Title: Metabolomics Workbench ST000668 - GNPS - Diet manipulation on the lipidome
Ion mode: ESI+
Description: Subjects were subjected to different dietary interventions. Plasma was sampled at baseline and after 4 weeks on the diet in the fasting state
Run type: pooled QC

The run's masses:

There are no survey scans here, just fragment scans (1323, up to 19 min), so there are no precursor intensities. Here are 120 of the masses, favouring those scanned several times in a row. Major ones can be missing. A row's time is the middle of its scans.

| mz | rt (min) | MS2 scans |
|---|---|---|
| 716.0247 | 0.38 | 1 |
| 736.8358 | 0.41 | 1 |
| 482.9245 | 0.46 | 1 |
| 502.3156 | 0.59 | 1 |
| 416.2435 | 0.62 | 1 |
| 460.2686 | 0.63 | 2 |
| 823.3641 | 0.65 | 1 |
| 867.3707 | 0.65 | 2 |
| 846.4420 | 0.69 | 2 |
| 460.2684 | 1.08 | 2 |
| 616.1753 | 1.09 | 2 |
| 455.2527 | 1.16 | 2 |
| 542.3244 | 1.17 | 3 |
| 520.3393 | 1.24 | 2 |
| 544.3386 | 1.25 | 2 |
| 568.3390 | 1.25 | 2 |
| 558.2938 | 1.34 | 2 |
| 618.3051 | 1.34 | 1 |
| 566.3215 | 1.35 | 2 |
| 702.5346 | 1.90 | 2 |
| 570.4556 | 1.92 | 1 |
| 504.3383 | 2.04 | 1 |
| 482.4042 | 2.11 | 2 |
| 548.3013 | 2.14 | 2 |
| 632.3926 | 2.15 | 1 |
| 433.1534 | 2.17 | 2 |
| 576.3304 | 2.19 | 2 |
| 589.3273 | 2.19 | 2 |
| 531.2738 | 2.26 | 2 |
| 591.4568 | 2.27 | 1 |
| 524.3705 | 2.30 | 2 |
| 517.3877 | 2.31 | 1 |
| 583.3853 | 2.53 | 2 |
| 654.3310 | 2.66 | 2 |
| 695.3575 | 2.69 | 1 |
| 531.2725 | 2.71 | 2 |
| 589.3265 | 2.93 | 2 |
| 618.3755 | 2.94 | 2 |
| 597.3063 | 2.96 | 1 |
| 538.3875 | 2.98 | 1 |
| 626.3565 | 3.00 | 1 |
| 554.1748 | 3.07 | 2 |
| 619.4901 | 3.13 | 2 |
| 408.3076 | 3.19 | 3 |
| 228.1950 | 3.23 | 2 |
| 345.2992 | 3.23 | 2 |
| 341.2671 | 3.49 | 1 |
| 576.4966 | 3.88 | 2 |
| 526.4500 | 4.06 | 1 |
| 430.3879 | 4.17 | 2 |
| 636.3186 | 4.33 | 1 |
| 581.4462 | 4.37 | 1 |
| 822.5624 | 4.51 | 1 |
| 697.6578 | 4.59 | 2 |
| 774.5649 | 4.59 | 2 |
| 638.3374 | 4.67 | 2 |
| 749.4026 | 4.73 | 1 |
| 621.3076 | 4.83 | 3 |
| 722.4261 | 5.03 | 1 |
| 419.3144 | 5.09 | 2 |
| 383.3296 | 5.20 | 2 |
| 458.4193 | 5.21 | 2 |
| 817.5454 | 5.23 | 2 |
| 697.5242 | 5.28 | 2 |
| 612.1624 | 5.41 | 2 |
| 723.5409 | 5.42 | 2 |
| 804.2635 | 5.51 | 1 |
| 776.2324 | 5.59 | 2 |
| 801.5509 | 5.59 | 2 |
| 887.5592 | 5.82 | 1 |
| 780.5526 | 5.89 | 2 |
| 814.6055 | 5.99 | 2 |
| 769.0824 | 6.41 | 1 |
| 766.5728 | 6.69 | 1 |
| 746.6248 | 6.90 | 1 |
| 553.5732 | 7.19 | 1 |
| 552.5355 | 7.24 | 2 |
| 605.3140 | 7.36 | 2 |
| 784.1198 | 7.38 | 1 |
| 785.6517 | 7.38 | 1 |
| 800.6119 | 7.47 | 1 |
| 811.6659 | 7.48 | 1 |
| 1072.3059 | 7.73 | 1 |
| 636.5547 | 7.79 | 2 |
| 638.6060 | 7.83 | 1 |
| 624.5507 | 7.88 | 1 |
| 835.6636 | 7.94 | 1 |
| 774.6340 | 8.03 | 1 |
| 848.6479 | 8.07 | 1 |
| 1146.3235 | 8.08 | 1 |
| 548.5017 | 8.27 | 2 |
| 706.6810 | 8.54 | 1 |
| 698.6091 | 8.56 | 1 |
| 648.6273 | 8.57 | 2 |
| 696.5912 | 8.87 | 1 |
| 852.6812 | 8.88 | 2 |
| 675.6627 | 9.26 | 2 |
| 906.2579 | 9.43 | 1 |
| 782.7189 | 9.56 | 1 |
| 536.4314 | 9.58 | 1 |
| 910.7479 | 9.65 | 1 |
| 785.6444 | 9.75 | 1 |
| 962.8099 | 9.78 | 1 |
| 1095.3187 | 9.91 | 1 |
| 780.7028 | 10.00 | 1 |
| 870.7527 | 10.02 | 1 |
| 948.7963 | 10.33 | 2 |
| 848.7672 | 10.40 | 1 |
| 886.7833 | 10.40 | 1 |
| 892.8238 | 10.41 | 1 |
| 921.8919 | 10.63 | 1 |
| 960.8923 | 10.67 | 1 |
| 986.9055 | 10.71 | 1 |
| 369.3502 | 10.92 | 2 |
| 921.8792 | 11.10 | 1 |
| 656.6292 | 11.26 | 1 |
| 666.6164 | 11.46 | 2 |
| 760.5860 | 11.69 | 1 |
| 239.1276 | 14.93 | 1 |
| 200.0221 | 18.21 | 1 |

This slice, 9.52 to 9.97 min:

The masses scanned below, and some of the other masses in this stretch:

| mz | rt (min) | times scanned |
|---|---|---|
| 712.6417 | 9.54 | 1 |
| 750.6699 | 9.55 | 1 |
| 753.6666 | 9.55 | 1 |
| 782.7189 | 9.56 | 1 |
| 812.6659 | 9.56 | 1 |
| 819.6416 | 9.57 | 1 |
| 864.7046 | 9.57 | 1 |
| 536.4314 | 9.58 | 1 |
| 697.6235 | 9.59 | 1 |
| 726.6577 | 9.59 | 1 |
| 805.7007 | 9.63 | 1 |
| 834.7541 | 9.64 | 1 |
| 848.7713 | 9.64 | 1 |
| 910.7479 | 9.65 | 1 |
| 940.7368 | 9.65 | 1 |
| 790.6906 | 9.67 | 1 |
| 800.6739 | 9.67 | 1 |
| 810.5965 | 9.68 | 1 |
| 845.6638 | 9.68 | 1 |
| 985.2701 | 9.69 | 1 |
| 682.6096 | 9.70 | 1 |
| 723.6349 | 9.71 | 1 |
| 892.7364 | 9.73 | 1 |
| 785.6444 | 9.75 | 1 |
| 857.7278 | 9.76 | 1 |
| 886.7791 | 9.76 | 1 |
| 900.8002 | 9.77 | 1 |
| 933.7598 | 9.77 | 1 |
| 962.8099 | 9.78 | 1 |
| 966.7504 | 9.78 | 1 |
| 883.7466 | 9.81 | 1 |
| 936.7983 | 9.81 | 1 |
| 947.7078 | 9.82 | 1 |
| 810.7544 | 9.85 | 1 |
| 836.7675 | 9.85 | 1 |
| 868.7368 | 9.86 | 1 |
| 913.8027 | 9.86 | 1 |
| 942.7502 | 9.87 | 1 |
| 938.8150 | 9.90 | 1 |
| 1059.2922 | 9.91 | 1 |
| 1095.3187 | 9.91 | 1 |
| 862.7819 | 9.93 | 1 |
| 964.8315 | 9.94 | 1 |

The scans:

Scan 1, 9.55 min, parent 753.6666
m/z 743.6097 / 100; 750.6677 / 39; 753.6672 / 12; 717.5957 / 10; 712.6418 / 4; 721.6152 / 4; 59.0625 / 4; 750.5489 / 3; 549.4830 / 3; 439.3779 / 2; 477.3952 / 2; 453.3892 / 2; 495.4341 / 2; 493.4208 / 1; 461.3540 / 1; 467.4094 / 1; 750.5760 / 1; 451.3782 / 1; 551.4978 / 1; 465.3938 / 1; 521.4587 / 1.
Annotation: Best ion formula, uncertain: C45H89N2O6+. Another ion of the same compound would help confirm this. Some main peaks are unassigned, so the spectrum may be mixed.

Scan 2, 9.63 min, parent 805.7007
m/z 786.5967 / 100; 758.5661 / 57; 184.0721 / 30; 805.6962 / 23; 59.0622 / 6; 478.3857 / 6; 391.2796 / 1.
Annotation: Best ion formula, uncertain: C49H93N2O6+. Another ion of the same compound would help confirm this. Some main peaks are unassigned, so the spectrum may be mixed.

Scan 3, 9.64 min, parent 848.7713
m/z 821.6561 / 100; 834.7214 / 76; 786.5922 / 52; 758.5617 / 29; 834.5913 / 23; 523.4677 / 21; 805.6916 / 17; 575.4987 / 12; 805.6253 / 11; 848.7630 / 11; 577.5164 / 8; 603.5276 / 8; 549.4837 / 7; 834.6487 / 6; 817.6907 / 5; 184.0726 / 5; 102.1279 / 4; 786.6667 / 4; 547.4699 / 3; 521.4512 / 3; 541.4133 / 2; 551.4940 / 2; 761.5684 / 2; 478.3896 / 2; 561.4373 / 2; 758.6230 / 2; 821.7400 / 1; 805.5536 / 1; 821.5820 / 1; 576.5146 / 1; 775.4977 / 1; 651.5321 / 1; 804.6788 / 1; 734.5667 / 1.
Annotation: Level 3: TG 50:2 | C53H98O6 | [M+NH4]+.
Peak formulas, by exact mass:
- 102.1279 C6H16N+
- 523.4677 C33H63O4+
- 549.4837 C35H65O4+
- 575.4987 C37H67O4+
- 577.5164 C37H69O4+
- 848.7630 C53H102NO6+ precursor

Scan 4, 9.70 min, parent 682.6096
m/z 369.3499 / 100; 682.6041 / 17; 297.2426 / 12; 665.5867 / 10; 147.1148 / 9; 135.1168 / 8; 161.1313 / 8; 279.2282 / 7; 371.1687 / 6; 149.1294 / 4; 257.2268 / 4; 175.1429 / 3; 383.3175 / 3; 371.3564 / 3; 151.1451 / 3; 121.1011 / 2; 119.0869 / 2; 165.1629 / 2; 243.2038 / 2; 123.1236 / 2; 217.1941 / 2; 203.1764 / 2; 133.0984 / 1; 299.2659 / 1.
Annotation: Lipid CE 18:2;O (C45H76O3, [M+NH4]+); chains and positions are not fixed.
Peak formulas, by exact mass:
- 135.1168 C10H15+
- 161.1313 C12H17+
- 297.2426 C18H33O3+
- 369.3499 C27H45+
- 665.5867 C45H77O3+ (loss of NH3)
- 682.6041 C45H80NO3+ precursor

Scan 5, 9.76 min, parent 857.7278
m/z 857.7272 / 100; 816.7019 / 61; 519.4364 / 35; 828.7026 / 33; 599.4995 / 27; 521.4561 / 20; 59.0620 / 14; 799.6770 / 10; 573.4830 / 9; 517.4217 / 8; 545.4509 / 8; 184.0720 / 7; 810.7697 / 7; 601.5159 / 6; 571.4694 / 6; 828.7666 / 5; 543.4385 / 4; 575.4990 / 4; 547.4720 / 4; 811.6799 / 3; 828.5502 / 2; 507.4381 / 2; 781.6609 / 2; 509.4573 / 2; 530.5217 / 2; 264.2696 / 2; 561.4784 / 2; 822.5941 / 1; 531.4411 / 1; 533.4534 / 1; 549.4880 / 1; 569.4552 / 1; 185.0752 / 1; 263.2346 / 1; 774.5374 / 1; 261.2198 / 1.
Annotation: Best ion formula, uncertain: C53H97N2O6+. Another ion of the same compound would help confirm this.
Peak formulas, by exact mass:
- 521.4561 C33H61O4+
- 545.4509 C30H61N2O6+
- 547.4720 C35H63O4+
- 799.6770 C51H91O6+ (loss of C2H6N2)
- 811.6799 C52H91O6+ (loss of CH6N2)
- 816.7019 C51H94NO6+ (loss of C2H3N)
- 828.7026 C52H94NO6+ (loss of CH3N)
- 857.7272 C53H97N2O6+ precursor

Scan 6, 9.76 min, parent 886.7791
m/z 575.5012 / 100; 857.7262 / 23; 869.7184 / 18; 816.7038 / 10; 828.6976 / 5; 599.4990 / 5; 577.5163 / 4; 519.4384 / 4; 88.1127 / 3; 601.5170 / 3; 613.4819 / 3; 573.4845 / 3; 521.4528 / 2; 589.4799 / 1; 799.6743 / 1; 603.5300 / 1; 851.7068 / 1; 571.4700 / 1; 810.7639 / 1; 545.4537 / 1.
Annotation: triacylglycerol; TG 53:4; C56H100O6; [M+NH4]+.
Peak formulas, by exact mass:
- 575.5012 C37H67O4+
- 577.5163 C37H69O4+
- 599.4990 C39H67O4+
- 816.7038 C51H94NO6+ (loss of C5H10)

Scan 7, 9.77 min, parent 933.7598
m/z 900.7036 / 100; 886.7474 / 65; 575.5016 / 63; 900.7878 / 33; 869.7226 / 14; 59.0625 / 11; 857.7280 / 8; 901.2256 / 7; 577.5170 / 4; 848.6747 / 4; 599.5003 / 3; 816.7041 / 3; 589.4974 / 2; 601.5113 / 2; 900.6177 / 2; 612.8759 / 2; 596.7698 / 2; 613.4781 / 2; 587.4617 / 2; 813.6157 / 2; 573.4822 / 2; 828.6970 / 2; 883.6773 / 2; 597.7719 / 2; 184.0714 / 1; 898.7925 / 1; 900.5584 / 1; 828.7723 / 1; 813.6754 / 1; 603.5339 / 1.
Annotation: Ion formula C59H101N2O6+; adduct and structure open. Another ion of the same compound would help confirm this.

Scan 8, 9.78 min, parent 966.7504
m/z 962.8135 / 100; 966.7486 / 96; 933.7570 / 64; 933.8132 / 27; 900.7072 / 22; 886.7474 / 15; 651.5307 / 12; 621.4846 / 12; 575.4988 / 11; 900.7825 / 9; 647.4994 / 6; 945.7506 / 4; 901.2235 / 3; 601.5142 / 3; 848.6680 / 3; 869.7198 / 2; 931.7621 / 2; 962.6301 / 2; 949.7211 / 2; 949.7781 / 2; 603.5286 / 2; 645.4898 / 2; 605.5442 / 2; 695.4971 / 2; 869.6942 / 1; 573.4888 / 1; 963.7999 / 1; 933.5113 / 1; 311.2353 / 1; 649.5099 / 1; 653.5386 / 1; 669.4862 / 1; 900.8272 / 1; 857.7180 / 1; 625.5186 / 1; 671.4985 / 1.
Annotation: Best ion formula, uncertain: C63H100NO6+.

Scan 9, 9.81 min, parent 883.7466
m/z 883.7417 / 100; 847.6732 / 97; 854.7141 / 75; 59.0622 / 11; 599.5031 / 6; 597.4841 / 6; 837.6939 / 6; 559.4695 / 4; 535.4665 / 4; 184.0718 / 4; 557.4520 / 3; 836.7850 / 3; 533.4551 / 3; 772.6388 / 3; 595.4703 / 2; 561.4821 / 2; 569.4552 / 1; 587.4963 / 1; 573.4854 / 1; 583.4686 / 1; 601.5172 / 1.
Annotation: Ion formula C55H99N2O6+; adduct and structure open. Another ion of the same compound would help confirm this.

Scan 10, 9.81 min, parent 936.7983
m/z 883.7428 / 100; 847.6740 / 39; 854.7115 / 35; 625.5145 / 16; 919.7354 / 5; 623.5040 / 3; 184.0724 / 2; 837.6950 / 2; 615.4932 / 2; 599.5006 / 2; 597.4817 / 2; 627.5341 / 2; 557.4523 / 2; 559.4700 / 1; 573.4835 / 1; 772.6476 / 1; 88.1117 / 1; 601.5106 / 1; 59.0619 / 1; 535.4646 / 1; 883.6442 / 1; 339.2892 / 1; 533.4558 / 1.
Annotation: Ion formula C60H106NO6+; adduct and structure open.

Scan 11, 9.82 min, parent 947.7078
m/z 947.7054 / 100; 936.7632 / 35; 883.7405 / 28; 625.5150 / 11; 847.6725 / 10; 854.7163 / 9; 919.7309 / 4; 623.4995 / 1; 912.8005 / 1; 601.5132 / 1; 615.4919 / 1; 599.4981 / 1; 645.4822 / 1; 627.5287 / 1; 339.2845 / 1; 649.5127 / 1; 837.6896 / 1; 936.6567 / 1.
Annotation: Ion formula C61H96NaO6+; adduct and structure open. Another ion of the same compound would help confirm this.

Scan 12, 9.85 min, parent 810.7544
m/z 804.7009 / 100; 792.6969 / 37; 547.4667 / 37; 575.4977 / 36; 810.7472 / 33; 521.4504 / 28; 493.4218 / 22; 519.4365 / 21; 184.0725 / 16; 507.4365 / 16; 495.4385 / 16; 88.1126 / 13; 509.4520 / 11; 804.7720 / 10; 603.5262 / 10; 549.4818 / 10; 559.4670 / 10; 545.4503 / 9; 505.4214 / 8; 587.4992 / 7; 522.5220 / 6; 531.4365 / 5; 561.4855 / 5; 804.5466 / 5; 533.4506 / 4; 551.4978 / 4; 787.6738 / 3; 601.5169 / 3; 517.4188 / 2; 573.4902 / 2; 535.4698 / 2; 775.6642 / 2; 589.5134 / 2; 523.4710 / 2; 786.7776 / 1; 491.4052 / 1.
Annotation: Best ion formula, uncertain: C50H100NO6+. This scan alone may not settle the call. Some main peaks are unassigned, so the spectrum may be mixed.

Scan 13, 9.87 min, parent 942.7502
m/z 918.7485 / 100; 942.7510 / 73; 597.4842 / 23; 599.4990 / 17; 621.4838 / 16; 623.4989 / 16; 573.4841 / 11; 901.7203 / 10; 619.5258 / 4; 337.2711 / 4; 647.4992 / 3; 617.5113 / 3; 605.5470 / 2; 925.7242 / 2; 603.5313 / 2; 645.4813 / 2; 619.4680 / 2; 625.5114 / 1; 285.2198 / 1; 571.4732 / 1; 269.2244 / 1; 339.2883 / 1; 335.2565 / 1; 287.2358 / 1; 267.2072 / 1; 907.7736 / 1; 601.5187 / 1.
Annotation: Ion formula C61H100NO6+; adduct and structure open.

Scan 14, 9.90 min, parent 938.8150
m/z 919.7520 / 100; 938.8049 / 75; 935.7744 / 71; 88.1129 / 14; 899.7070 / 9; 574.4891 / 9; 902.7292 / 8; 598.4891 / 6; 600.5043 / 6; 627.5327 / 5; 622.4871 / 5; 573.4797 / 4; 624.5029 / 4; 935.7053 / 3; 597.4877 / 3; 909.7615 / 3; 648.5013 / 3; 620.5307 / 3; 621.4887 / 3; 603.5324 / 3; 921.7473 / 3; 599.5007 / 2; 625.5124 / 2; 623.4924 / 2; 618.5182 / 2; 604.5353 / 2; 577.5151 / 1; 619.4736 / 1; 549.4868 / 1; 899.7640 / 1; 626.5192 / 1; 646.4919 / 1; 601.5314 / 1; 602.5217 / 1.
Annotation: Best ion formula, uncertain: C60H108NO6+. Some main peaks are unassigned, so the spectrum may be mixed.

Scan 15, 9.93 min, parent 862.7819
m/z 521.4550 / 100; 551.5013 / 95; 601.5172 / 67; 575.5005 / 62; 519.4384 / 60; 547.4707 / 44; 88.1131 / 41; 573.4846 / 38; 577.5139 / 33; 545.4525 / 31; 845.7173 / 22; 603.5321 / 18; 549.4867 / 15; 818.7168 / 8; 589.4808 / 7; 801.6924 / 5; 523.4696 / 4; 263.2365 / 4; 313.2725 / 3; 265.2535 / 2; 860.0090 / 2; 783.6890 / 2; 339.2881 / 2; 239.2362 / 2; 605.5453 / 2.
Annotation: Best ion formula, uncertain: C54H104NO6+.
Peak formulas, by exact mass:
- 519.4384 C33H59O4+
- 521.4550 C33H61O4+
- 547.4707 C35H63O4+
- 549.4867 C35H65O4+
- 551.5013 C35H67O4+
- 575.5005 C37H67O4+
- 603.5321 C39H71O4+
- 818.7168 C51H96NO6+ (loss of C3H8)

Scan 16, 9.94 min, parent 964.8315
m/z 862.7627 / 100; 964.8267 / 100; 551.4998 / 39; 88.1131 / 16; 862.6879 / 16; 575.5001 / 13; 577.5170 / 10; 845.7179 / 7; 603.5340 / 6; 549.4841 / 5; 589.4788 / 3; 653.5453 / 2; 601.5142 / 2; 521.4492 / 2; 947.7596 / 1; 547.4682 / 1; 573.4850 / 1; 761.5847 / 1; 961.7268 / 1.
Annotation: Best ion formula, uncertain: C62H110NO6+.
Possible structures for C62H106O6 [M+NH4]+ (probability):
- 1,2-bis(3,4-didodecoxyphenyl)ethane-1,2-dione, CCCCCCCCCCCCOc1ccc(C(=O)C(=O)c2ccc(OCCCCCCCCCCCC)c(OCCCCCCCCCCCC)c2)cc1OCCCCCCCCCCCC 10%
- CCCCCCCCC=CCCCCCCCC(=O)OCCc1ccc(OC(=O)CCCCCCCC=CCCCCCCCC)c(OC(=O)CCCCCCCC=CCCCCCCCC)c1 5%
- something else 85%
Peak formulas, by exact mass:
- 549.4841 C35H65O4+
- 551.4998 C35H67O4+
- 575.5001 C37H67O4+
- 577.5170 C37H69O4+
- 603.5340 C39H71O4+
- 862.7627 C57H100NO4+
- 964.8267 C62H110NO6+ precursor

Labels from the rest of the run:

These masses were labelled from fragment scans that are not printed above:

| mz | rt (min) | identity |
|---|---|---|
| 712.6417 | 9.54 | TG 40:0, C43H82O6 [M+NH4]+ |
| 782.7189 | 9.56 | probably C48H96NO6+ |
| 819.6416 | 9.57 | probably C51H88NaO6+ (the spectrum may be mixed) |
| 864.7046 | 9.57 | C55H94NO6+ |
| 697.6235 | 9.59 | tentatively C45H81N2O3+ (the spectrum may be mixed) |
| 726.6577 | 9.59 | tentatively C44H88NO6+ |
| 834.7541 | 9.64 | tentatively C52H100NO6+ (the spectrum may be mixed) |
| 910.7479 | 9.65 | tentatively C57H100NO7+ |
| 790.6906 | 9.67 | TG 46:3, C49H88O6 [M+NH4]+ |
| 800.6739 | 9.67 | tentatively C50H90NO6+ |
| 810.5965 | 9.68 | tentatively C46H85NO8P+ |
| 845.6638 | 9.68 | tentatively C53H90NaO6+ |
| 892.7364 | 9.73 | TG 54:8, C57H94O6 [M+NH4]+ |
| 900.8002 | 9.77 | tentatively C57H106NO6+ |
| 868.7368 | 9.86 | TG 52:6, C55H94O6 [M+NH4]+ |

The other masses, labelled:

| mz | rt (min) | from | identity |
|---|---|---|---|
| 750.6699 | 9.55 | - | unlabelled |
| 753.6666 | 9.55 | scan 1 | tentatively C45H89N2O6+ (the spectrum may be mixed) |
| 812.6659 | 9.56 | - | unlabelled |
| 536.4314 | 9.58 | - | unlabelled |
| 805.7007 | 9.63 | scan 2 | tentatively C49H93N2O6+ (the spectrum may be mixed) |
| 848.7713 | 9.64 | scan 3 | TG 50:2, C53H98O6 [M+NH4]+ |
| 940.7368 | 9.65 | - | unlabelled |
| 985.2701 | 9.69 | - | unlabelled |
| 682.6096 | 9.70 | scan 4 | CE 18:2;O, C45H76O3 [M+NH4]+ |
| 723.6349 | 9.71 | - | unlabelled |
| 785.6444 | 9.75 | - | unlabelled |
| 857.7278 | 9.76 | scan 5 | tentatively C53H97N2O6+ |
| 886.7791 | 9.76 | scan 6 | TG 53:4, C56H100O6 [M+NH4]+ |
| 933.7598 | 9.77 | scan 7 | probably C59H101N2O6+ |
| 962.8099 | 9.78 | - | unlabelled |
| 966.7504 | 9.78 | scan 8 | tentatively C63H100NO6+ |
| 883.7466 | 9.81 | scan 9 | probably C55H99N2O6+ |
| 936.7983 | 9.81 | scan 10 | probably C60H106NO6+ |
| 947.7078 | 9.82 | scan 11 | probably C61H96NaO6+ |
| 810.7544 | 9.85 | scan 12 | tentatively C50H100NO6+ (the spectrum may be mixed) |
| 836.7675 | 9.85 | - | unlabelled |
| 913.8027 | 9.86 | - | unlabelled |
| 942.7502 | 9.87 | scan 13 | probably C61H100NO6+ |
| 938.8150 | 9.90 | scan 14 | tentatively C60H108NO6+ (the spectrum may be mixed) |
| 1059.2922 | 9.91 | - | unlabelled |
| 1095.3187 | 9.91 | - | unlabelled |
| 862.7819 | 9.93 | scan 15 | tentatively C54H104NO6+ |
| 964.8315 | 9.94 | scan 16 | tentatively C62H110NO6+ |